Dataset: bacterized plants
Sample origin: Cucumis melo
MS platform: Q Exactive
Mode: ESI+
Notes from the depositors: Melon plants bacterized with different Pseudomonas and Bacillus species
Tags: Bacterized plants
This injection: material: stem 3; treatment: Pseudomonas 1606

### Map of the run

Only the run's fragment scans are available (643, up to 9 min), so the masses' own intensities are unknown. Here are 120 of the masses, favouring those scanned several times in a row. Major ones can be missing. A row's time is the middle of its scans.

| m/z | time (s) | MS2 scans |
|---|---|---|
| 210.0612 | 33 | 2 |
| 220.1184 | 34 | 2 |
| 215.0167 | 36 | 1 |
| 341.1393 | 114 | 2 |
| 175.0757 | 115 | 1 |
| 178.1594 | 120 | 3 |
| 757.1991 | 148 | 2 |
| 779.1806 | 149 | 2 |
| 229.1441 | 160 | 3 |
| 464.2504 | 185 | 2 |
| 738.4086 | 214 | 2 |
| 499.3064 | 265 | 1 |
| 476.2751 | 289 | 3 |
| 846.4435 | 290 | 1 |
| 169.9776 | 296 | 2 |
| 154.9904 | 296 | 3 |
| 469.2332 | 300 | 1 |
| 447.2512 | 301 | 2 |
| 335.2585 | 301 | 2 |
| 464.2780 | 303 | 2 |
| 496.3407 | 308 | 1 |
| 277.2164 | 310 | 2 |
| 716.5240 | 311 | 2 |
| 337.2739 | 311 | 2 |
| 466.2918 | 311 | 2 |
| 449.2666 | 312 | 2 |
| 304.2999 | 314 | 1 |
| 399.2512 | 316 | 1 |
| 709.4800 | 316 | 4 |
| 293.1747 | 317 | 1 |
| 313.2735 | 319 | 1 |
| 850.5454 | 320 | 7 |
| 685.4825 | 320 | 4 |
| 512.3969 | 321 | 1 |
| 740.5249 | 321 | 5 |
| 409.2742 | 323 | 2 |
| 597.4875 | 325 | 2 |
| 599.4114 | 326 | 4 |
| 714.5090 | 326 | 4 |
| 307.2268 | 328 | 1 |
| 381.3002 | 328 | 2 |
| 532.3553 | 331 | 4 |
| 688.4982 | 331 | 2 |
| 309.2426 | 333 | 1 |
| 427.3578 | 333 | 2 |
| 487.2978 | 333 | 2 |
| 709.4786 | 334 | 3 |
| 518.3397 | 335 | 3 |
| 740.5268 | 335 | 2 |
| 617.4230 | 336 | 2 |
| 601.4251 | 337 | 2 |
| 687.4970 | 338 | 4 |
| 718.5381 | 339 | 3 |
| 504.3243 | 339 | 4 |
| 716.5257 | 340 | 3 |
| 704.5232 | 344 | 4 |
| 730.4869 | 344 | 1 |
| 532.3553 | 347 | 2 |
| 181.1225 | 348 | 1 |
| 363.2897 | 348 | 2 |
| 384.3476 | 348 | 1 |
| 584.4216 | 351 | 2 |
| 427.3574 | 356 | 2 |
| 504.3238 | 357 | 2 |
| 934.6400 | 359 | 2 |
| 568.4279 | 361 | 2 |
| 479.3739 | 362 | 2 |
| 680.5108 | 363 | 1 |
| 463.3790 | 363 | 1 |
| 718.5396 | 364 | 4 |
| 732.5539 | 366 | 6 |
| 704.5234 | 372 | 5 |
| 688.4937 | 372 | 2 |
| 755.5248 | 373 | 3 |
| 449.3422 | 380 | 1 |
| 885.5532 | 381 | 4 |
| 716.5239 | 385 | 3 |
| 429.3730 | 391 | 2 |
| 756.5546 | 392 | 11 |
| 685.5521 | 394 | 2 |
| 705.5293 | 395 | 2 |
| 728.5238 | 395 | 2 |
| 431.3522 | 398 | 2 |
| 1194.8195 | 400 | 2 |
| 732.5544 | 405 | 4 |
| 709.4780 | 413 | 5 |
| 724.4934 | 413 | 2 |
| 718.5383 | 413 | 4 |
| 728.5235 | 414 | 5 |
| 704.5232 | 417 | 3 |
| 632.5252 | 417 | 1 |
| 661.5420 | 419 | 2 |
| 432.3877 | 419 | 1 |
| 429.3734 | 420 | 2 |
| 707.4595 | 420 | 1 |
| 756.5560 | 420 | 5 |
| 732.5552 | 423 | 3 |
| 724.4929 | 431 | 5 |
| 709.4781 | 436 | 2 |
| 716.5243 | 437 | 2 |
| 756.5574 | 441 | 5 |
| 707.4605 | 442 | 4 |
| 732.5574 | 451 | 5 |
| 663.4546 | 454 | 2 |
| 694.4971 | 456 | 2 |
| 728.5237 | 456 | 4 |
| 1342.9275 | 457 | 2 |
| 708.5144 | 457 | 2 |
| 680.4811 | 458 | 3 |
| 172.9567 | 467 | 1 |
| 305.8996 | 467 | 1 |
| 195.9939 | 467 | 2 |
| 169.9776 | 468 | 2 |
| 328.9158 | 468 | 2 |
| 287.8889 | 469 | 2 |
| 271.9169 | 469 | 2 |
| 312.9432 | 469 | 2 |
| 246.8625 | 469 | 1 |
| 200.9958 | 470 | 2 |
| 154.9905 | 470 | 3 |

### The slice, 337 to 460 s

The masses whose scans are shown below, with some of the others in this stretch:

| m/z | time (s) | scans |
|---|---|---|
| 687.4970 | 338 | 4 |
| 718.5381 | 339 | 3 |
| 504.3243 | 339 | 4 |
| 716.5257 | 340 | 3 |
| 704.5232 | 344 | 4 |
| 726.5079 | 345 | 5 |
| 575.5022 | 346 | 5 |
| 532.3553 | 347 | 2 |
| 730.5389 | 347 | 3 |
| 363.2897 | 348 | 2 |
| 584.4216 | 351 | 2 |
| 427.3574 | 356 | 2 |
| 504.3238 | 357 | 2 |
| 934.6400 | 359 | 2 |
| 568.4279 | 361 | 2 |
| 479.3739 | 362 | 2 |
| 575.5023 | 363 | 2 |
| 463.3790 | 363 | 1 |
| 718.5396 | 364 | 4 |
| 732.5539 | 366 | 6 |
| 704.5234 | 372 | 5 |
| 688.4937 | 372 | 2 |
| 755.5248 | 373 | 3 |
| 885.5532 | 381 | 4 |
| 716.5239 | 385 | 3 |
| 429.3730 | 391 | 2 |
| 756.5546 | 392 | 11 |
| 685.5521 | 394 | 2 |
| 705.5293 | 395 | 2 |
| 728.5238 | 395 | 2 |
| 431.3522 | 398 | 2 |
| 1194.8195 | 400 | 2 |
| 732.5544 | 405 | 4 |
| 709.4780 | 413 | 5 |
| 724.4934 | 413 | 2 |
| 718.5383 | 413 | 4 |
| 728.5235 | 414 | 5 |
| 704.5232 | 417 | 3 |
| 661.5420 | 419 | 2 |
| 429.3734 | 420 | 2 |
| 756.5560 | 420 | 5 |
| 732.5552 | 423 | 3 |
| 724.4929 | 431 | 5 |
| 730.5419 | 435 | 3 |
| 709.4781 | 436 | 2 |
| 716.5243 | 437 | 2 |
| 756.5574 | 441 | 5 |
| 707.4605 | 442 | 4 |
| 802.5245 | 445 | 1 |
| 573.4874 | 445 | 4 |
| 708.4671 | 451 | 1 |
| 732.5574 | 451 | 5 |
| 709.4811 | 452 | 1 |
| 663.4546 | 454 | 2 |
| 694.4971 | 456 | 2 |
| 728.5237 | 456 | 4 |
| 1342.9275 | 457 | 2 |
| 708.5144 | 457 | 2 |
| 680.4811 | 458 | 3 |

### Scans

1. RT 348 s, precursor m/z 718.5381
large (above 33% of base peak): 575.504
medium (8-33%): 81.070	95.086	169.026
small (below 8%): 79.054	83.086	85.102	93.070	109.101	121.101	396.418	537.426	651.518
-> Tentatively 1-palmitoyl-2-linoleoyl-glycero-3-phosphoethanol, CCCCCC=CCC=CCCCCCCCC(=O)OC(COC(=O)CCCCCCCCCCCCCCC)COP(=O)(O)OCC or a related isomer (C39H73O8P, [M+NH4]+). Estimated probability 0.64. Class: Glycerophospholipids.
Peak assignments:
m/z 79.054 C6H7+
m/z 81.070 C6H9+
m/z 83.086 C6H11+
m/z 85.102 C6H13+
m/z 93.070 C7H9+
m/z 95.086 C7H11+
m/z 109.101 C8H13+
m/z 169.026 C4H10O5P+
m/z 575.504 C37H67O4+

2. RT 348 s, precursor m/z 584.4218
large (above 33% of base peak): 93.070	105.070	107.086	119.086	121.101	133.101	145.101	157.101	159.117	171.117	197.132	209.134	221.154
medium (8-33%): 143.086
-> By mass alone: 171.117 C13H15+, 159.117 C12H15+, 157.101 C12H13+, 145.101 C11H13+, 143.086 C11H11+, 133.101 C10H13+, 119.086 C9H11+, 107.086 C8H11+, 105.070 C8H9+, 93.070 C7H9+. Formula candidates: C38H54N3O2+, score 0.35. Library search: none.

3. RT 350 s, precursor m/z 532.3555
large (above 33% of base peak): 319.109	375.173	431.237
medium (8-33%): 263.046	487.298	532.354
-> Neutral losses: C2H7N to 487.298. Formula candidates: C31H51NO4P+, score 0.26. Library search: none.

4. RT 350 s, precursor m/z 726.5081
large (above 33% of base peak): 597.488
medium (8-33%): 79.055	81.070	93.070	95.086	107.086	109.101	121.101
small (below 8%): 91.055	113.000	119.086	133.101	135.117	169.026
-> Tentatively CCC=CCC=CCC=CCCCCCCCC(=O)OC(COC(=O)CCCCCCCC=CCC=CCCCCC)COP(=O)(O)OC or a related isomer (C40H69O8P, [M+NH4]+). Estimated probability 0.66. Class: Glycerophospholipids.
Peak assignments:
m/z 79.055 C6H7+
m/z 81.070 C6H9+
m/z 91.055 C7H7+
m/z 93.070 C7H9+
m/z 95.086 C7H11+
m/z 107.086 C8H11+
m/z 109.101 C8H13+
m/z 113.000 CH6O4P+
m/z 119.086 C9H11+
m/z 133.101 C10H13+
m/z 135.117 C10H15+
m/z 169.026 C4H10O5P+

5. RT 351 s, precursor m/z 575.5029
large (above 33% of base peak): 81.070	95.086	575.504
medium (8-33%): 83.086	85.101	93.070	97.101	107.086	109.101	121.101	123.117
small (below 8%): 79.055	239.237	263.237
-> Formula candidates: C37H67O4+, score 0.56. Under C37H67O4+: fragments: 263.237 C18H31O+, 239.237 C16H31O+, 123.117 C9H15+, 109.101 C8H13+, 107.086 C8H11+, 97.101 C7H13+, 95.086 C7H11+, 93.070 C7H9+, 85.101 C6H13+, 83.086 C6H11+, 81.070 C6H9+, 79.055 C6H7+. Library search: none.

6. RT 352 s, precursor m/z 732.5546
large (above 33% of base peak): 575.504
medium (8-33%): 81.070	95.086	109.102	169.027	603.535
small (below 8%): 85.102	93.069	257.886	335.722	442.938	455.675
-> Likely formula C40H75O8P ([M+NH4]+, ion C40H79NO8P+). Estimated probability 0.94. Class: Glycerophospholipids.
Peak assignments:
m/z 81.070 C6H9+
m/z 85.102 C6H13+
m/z 93.069 C7H9+
m/z 95.086 C7H11+
m/z 109.102 C8H13+
m/z 169.027 C4H10O5P+
m/z 575.504 C37H67O4+
m/z 603.535 C39H71O4+

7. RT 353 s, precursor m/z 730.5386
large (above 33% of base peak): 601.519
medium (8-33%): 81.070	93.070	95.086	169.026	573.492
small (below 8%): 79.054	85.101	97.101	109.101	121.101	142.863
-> Ion formula probably C40H77NO8P+. Estimated probability 0.55.
Peak assignments:
m/z 79.054 C6H7+
m/z 81.070 C6H9+
m/z 85.101 C6H13+
m/z 93.070 C7H9+
m/z 95.086 C7H11+
m/z 97.101 C7H13+
m/z 109.101 C8H13+
m/z 169.026 C4H10O5P+
m/z 601.519 C39H69O4+

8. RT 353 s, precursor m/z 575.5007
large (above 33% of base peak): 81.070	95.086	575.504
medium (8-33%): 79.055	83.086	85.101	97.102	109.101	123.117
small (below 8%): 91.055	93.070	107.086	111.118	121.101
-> Formula candidates: C32H67N2O6+, score 0.55. Under C32H67N2O6+: fragments: 123.117 C9H15+, 111.118 C8H15+, 109.101 C8H13+, 107.086 C8H11+, 97.102 C7H13+, 95.086 C7H11+, 93.070 C7H9+, 91.055 C7H7+, 85.101 C6H13+, 83.086 C6H11+, 81.070 C6H9+, 79.055 C6H7+. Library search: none.

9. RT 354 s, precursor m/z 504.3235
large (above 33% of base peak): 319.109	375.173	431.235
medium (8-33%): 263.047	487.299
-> Tentatively CC(C)(C)c1cc2c(c(C(C)(C)C)c1)OP(=O)(O)Oc1c(cc(C(C)(C)C)cc1C(C)(C)C)C2 (C29H43O4P, [M+NH4]+). Estimated probability 0.63.
Candidates for C29H43O4P [M+NH4]+, with the chance of each:
63% CC(C)(C)c1cc2c(c(C(C)(C)C)c1)OP(=O)(O)Oc1c(cc(C(C)(C)C)cc1C(C)(C)C)C2
37% none of these
Peak assignments:
m/z 263.047 C13H12O4P+
m/z 319.109 C17H20O4P+
m/z 375.173 C21H28O4P+
m/z 431.235 C25H36O4P+ (C4H11N lost)
m/z 487.299 C29H44O4P+ (NH3 lost)

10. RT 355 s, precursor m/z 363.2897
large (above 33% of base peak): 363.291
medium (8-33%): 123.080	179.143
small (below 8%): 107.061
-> Ion formula probably C23H39O3+. A better scan would help confirm this. Estimated probability 0.89.
Peak assignments:
m/z 123.080 C8H11O+
m/z 179.143 C12H19O+
m/z 363.291 precursor

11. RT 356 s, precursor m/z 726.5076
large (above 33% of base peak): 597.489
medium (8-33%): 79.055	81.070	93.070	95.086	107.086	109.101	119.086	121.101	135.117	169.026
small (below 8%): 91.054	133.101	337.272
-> Tentatively CCC=CCC=CCC=CCCCCCCCC(=O)OC(COC(=O)CCCCCCCC=CCC=CCCCCC)COP(=O)(O)OC or a related isomer (C40H69O8P, [M+NH4]+). Estimated probability 0.66. Class: Glycerophospholipids.
Peak assignments:
m/z 79.055 C6H7+
m/z 81.070 C6H9+
m/z 91.054 C7H7+
m/z 93.070 C7H9+
m/z 95.086 C7H11+
m/z 107.086 C8H11+
m/z 109.101 C8H13+
m/z 119.086 C9H11+
m/z 133.101 C10H13+
m/z 135.117 C10H15+
m/z 169.026 C4H10O5P+
m/z 597.489 C39H65O4+

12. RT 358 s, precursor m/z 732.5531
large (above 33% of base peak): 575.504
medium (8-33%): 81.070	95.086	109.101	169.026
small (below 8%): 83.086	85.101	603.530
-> Likely formula C40H75O8P ([M+NH4]+, ion C40H79NO8P+). Estimated probability 0.81. Class: Glycerophospholipids. A better scan would help confirm this.
Candidates for C40H75O8P [M+NH4]+, with the chance of each:
28% CCCCCC=CCC=CCCCCCCCC(=O)OC(COC(=O)CCCCCCCCCCCCCCC)COP(=O)(O)OCCC
12% CCCCCC=CCC=CCCCCCCCCCC(=O)OC(COC(=O)CCCCCCCCCCCCCCC)COP(=O)(O)OC
9% CCCCCCCCC=CCCCCCCCC(=O)OCC(COP(=O)(O)OC)OC(=O)CCCCCCCC=CCCCCCCCC
51% none of these
Peak assignments:
m/z 81.070 C6H9+
m/z 83.086 C6H11+
m/z 85.101 C6H13+
m/z 95.086 C7H11+
m/z 109.101 C8H13+
m/z 169.026 C4H10O5P+
m/z 575.504 C37H67O4+

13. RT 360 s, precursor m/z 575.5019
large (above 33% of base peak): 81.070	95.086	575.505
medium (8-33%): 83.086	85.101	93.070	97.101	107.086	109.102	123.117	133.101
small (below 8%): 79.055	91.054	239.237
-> By mass alone: 133.101 C10H13+, 123.117 C9H15+, 109.102 C8H13+, 107.086 C8H11+, 97.101 C7H13+, 95.086 C7H11+, 93.070 C7H9+, 91.054 C7H7+, 85.101 C6H13+, 83.086 C6H11+, 81.070 C6H9+, 79.055 C6H7+. Formula candidates: C35H68NaO4+, score 0.12. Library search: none.

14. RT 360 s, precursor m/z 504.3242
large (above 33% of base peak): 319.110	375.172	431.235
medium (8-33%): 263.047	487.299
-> Tentatively CC(C)(C)c1cc2c(c(C(C)(C)C)c1)OP(=O)(O)Oc1c(cc(C(C)(C)C)cc1C(C)(C)C)C2 (C29H43O4P, [M+NH4]+). Estimated probability 0.63.
Candidates for C29H43O4P [M+NH4]+, with the chance of each:
63% CC(C)(C)c1cc2c(c(C(C)(C)C)c1)OP(=O)(O)Oc1c(cc(C(C)(C)C)cc1C(C)(C)C)C2
37% none of these
Peak assignments:
m/z 263.047 C13H12O4P+
m/z 319.110 C17H20O4P+
m/z 375.172 C21H28O4P+
m/z 431.235 C25H36O4P+ (C4H11N lost)
m/z 487.299 C29H44O4P+ (NH3 lost)

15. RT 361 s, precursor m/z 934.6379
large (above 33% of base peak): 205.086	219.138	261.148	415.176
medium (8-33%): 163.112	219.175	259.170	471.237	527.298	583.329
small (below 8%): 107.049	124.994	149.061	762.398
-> Tentatively CC(C)(C)c1cc(CCC(=O)OCC(CO)(COC(=O)CCc2cc(C(C)(C)C)c(O)c(C(C)(C)C)c2)COC(=O)CCc2cc(C(C)(C)C)c(O)c(C(C)(C)C)c2)cc(C(C)(C)C)c1O (C56H84O10, [M+NH4]+). A better scan would help confirm this. Estimated probability 0.61.
Candidates for C56H84O10 [M+NH4]+, with the chance of each:
61% CC(C)(C)c1cc(CCC(=O)OCC(CO)(COC(=O)CCc2cc(C(C)(C)C)c(O)c(C(C)(C)C)c2)COC(=O)CCc2cc(C(C)(C)C)c(O)c(C(C)(C)C)c2)cc(C(C)(C)C)c1O
39% none of these
Peak assignments:
m/z 107.049 C7H7O+
m/z 149.061 C9H9O2+
m/z 163.112 C11H15O+
m/z 205.086 C12H13O3+
m/z 219.138 C14H19O2+
m/z 219.175 C15H23O+
m/z 259.170 C17H23O2+
m/z 261.148 C16H21O3+
m/z 415.176 C23H27O7+
m/z 471.237 C27H35O7+
m/z 583.329 C34H47O8+

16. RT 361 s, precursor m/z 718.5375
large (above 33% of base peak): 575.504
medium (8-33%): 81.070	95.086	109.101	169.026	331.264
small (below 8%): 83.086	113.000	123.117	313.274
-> Tentatively 1-palmitoyl-2-linoleoyl-glycero-3-phosphoethanol, CCCCCC=CCC=CCCCCCCCC(=O)OC(COC(=O)CCCCCCCCCCCCCCC)COP(=O)(O)OCC or a related isomer (C39H73O8P, [M+NH4]+). Estimated probability 0.64. Class: Glycerophospholipids.
Peak assignments:
m/z 81.070 C6H9+
m/z 83.086 C6H11+
m/z 95.086 C7H11+
m/z 109.101 C8H13+
m/z 113.000 CH6O4P+
m/z 123.117 C9H15+
m/z 169.026 C4H10O5P+
m/z 313.274 C19H37O3+
m/z 331.264 C22H35O2+
m/z 575.504 C37H67O4+

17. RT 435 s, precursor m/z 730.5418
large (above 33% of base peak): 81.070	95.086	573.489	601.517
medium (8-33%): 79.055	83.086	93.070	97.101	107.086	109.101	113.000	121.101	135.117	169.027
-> Ion formula probably C40H77NO8P+. Estimated probability 0.55.
Peak assignments:
m/z 79.055 C6H7+
m/z 81.070 C6H9+
m/z 83.086 C6H11+
m/z 93.070 C7H9+
m/z 95.086 C7H11+
m/z 97.101 C7H13+
m/z 107.086 C8H11+
m/z 109.101 C8H13+
m/z 113.000 CH6O4P+
m/z 135.117 C10H15+
m/z 169.027 C4H10O5P+
m/z 573.489 C37H65O4+

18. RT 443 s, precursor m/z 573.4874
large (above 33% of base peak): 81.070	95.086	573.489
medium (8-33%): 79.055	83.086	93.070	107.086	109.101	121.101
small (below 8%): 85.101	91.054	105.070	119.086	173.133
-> Formula candidates: C37H65O4+, score 0.55. Under C37H65O4+: assigned product ions: 173.133 C13H17+, 119.086 C9H11+, 109.101 C8H13+, 107.086 C8H11+, 105.070 C8H9+, 95.086 C7H11+, 93.070 C7H9+, 91.054 C7H7+, 85.101 C6H13+, 83.086 C6H11+, 81.070 C6H9+, 79.055 C6H7+. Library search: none.

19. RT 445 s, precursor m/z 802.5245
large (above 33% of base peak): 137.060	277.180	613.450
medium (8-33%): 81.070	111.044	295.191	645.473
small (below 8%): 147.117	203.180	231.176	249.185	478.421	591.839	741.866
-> By mass alone: 147.117 C11H15+, 137.060 C8H9O2+, 111.044 C6H7O2+, 81.070 C6H9+. Formula: undetermined. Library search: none.

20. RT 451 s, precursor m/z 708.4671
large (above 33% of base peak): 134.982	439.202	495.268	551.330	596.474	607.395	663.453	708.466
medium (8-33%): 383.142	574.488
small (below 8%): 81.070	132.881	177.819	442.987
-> Ion formula probably C38H69NaO8P+. What was isolated is the M+1 isotope of that ion.

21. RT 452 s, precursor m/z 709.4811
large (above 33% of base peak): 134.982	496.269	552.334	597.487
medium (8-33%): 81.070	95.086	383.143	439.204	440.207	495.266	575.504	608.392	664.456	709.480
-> Likely formula C38H71O8P ([M+Na]+, ion C38H71NaO8P+).

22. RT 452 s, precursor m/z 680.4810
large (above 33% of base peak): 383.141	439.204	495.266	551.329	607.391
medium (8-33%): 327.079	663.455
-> [M+NH4]+ of C42H63O4P, probably Tris(2,4-di-tert-butylphenyl)phosphate, CC(C)(C)c1ccc(OP(=O)(Oc2ccc(C(C)(C)C)cc2C(C)(C)C)Oc2ccc(C(C)(C)C)cc2C(C)(C)C)c(C(C)(C)C)c1. Estimated probability 0.84. Class: Organic phosphoric acids and derivatives.
Candidates for C42H63O4P [M+NH4]+, with the chance of each:
84% Tris(2,4-di-tert-butylphenyl)phosphate, CC(C)(C)c1ccc(OP(=O)(Oc2ccc(C(C)(C)C)cc2C(C)(C)C)Oc2ccc(C(C)(C)C)cc2C(C)(C)C)c(C(C)(C)C)c1
16% none of these
Peak assignments:
m/z 327.079 C18H16O4P+
m/z 383.141 C22H24O4P+
m/z 439.204 C26H32O4P+
m/z 495.266 C30H40O4P+
m/z 551.329 C34H48O4P+
m/z 607.391 C38H56O4P+ (C4H11N lost)
m/z 663.455 C42H64O4P+ (NH3 lost)

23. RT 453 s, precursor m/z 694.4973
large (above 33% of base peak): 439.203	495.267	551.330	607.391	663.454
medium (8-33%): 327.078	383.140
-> Neutral losses: CH5N to 663.454. Formula candidates: C43H69NO4P+, score 0.24. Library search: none.

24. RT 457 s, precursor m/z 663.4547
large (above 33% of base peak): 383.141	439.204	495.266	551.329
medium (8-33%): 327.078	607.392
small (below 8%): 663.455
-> Elutes with scan 22, and together they fit one molecule, C42H63O4P, as [M+NH4]+ there and [M+H]+ here. Putatively Tris(2,4-di-tert-butylphenyl)phosphate (C42H63O4P, [M+H]+): CC(C)(C)c1ccc(OP(=O)(Oc2ccc(C(C)(C)C)cc2C(C)(C)C)Oc2ccc(C(C)(C)C)cc2C(C)(C)C)c(C(C)(C)C)c1. Class: Organic phosphoric acids and derivatives.
Peak assignments:
m/z 383.141 C22H24O4P+
m/z 439.204 C26H32O4P+
m/z 495.266 C30H40O4P+
m/z 551.329 C34H48O4P+
m/z 607.392 C38H56O4P+ (C4H8 lost)
m/z 663.455 precursor

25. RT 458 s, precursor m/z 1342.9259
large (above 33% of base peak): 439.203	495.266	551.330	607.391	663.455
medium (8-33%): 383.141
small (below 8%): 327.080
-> Comes out with scan 22, and together they fit one molecule, C42H63O4P, as [M+NH4]+ there and [2M+NH4]+ here. So this ion is probably C84H130NO8P2+.

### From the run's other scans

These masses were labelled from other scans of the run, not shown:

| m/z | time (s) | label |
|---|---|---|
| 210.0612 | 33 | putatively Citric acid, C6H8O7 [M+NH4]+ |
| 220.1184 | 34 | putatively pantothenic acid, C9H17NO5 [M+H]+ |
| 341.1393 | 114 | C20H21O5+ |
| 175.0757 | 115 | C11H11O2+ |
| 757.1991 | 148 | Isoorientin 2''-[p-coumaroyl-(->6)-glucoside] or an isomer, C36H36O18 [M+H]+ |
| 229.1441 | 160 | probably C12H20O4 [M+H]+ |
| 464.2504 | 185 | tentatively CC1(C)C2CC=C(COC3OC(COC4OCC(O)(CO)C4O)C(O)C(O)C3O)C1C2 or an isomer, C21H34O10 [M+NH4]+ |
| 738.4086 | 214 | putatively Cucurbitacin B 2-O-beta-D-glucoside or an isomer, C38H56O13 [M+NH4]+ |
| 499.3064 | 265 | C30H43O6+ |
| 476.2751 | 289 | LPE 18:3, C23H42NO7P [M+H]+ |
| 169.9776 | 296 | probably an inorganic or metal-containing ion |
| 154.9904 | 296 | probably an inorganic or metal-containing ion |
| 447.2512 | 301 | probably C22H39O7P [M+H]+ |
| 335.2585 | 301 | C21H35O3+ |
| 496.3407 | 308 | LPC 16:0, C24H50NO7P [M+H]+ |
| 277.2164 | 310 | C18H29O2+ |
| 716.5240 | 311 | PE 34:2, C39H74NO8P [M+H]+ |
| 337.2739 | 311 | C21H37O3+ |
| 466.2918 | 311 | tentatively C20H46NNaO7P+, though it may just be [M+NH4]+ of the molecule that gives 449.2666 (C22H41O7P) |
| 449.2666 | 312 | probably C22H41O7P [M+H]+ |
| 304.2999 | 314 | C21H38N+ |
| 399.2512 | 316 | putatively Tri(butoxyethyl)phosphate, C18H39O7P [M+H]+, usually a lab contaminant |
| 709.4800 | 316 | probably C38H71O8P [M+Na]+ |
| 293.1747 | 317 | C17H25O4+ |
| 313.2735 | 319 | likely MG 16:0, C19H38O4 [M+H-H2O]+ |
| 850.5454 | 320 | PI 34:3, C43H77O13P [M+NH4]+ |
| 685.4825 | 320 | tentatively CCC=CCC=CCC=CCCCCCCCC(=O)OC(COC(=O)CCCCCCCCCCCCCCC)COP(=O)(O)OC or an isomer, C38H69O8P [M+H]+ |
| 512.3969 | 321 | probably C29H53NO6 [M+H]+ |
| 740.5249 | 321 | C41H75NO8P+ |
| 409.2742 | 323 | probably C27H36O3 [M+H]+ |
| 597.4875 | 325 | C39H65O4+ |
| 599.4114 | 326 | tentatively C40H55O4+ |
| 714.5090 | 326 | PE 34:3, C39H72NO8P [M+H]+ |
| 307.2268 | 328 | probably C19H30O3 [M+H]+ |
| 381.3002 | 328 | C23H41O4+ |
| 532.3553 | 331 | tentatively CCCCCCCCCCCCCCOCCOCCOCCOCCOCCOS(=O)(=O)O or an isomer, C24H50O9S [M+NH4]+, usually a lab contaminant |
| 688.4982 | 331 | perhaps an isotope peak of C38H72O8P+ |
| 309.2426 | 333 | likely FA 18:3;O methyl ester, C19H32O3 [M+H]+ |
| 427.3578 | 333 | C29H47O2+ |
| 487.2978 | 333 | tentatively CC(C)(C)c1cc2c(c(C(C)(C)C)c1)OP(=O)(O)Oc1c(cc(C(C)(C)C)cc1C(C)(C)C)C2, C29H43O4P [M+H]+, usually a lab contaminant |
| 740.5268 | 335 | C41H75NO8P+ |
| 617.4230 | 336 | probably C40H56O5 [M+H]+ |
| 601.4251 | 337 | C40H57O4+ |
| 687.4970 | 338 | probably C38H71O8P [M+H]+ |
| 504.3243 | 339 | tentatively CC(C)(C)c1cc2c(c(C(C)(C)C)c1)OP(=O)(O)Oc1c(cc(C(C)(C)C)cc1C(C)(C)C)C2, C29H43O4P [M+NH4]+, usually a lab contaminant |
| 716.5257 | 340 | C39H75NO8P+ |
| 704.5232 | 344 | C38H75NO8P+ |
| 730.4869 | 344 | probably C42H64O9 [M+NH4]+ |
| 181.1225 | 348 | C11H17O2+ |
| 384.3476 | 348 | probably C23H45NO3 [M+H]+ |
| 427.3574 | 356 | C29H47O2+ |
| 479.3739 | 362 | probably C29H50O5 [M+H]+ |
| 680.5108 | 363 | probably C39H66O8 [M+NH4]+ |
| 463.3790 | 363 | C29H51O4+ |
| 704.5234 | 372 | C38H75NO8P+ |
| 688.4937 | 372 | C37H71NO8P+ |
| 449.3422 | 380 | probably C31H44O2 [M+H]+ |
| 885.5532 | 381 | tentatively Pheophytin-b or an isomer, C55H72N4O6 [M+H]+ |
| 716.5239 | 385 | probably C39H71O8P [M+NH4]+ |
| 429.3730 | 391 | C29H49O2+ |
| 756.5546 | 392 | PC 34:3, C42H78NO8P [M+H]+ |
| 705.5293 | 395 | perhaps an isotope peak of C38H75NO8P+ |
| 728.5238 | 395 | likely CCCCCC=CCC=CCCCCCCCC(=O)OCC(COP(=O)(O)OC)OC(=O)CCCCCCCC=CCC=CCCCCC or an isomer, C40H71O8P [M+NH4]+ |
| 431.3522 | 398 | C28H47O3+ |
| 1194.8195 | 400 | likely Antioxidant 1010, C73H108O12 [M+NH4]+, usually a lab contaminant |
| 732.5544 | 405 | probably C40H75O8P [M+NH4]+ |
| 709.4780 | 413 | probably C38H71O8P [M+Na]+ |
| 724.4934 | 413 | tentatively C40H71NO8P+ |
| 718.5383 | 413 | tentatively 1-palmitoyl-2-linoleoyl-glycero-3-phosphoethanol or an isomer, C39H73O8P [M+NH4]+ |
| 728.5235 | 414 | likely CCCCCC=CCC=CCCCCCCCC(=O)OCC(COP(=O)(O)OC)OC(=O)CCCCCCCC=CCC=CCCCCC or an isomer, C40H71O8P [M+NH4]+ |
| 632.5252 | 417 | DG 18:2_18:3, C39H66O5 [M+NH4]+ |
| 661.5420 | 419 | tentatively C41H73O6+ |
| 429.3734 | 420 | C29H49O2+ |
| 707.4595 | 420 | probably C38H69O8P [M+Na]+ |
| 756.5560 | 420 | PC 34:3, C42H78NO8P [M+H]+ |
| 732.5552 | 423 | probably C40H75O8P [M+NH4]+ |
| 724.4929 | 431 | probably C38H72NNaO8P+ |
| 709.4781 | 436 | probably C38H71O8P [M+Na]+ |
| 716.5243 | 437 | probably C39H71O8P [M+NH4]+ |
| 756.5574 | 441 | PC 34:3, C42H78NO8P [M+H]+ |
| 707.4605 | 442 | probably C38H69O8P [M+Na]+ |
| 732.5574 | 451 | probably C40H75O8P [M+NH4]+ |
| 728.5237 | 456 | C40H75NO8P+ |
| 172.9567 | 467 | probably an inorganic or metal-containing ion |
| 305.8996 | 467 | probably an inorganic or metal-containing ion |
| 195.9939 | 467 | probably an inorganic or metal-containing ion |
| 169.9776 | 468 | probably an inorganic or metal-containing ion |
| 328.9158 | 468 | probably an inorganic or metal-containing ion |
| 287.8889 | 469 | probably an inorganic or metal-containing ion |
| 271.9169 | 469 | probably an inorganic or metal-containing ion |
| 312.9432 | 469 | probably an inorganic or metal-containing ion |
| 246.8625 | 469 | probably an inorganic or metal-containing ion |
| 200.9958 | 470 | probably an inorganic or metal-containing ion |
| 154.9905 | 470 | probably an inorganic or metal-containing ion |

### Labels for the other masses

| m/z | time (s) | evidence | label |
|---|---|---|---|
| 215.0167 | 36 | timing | probably [M+Na]+ of the molecule that gives 210.0612 (putatively Citric acid) |
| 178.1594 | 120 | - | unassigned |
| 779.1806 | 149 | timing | probably [M+Na]+ of the molecule that gives 757.1991 (C36H36O18) |
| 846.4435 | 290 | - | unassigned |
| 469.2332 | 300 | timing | probably [M+Na]+ of the molecule that gives 447.2512 (C22H39O7P) |
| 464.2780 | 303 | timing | probably [M+NH4]+ of the molecule that gives 447.2512 (C22H39O7P) |
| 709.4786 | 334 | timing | probably [M+Na]+ of the molecule that gives 687.4970 (C38H71O8P) |
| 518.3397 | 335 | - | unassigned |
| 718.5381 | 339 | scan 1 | tentatively 1-palmitoyl-2-linoleoyl-glycero-3-phosphoethanol or an isomer, C39H73O8P [M+NH4]+ |
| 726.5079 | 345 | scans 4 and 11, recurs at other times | tentatively CCC=CCC=CCC=CCCCCCCCC(=O)OC(COC(=O)CCCCCCCC=CCC=CCCCCC)COP(=O)(O)OC or an isomer, C40H69O8P [M+NH4]+ (perhaps background, or a peak's tail) |
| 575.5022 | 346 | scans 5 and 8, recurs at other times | unassigned (perhaps background, or a peak's tail) |
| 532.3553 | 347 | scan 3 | unassigned |
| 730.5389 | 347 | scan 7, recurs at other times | tentatively C40H77NO8P+ (perhaps background, or a peak's tail) |
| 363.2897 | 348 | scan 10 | tentatively C23H39O3+ |
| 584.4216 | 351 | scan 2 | unassigned |
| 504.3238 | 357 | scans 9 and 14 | tentatively CC(C)(C)c1cc2c(c(C(C)(C)C)c1)OP(=O)(O)Oc1c(cc(C(C)(C)C)cc1C(C)(C)C)C2, C29H43O4P [M+NH4]+, usually a lab contaminant |
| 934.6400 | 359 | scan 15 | tentatively CC(C)(C)c1cc(CCC(=O)OCC(CO)(COC(=O)CCc2cc(C(C)(C)C)c(O)c(C(C)(C)C)c2)COC(=O)CCc2cc(C(C)(C)C)c(O)c(C(C)(C)C)c2)cc(C(C)(C)C)c1O, C56H84O10 [M+NH4]+, usually a lab contaminant |
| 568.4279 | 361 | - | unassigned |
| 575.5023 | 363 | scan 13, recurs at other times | unassigned (perhaps background, or a peak's tail) |
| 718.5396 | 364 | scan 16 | tentatively 1-palmitoyl-2-linoleoyl-glycero-3-phosphoethanol or an isomer, C39H73O8P [M+NH4]+ |
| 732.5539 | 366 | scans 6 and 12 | probably C40H75O8P [M+NH4]+ |
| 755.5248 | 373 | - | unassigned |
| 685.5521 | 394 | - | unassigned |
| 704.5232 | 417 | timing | probably [M+NH4]+ of the molecule that gives 709.4780 (C38H71O8P) |
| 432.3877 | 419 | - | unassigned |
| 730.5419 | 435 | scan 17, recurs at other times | tentatively C40H77NO8P+ (perhaps background, or a peak's tail) |
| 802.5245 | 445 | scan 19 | unassigned |
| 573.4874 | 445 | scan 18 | unassigned |
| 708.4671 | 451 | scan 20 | perhaps an isotope peak of C38H69NaO8P+ |
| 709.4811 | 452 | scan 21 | probably C38H71O8P [M+Na]+ |
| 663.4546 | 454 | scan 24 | putatively Tris(2,4-di-tert-butylphenyl)phosphate, C42H63O4P [M+H]+, usually a lab contaminant |
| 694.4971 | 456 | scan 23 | unassigned |
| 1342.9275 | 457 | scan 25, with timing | probably [2M+NH4]+ of the molecule that gives 663.4546 (putatively Tris(2,4-di-tert-butylphenyl)phosphate), usually a lab contaminant |
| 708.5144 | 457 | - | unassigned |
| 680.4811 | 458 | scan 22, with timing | probably [M+NH4]+ of the molecule that gives 663.4546 (putatively Tris(2,4-di-tert-butylphenyl)phosphate), usually a lab contaminant |

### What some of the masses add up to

- At 33 s, 2 masses probably come from one molecule, putatively Citric acid (C6H8O7): 210.0612 [M+NH4]+ and 215.0167 [M+Na]+.
- At 148 s, 2 masses probably come from one molecule, Isoorientin 2''-[p-coumaroyl-(->6)-glucoside] or an isomer (C36H36O18): 757.1991 [M+H]+ and 779.1806 [M+Na]+.
- At 301 s, 3 masses probably come from one molecule, C22H39O7P: 447.2512 [M+H]+, 469.2332 [M+Na]+ and 464.2780 [M+NH4]+.
- At 338 s, 2 masses probably come from one molecule, C38H71O8P: 687.4970 [M+H]+ and 709.4786 [M+Na]+.
- At 413 s, 2 masses probably come from one molecule, C38H71O8P: 709.4780 [M+Na]+ and 704.5232 [M+NH4]+.
- At 454 s, 3 masses probably come from one molecule, putatively Tris(2,4-di-tert-butylphenyl)phosphate (C42H63O4P), usually a lab contaminant: 663.4546 [M+H]+, 680.4811 [M+NH4]+ and 1342.9275 [2M+NH4]+.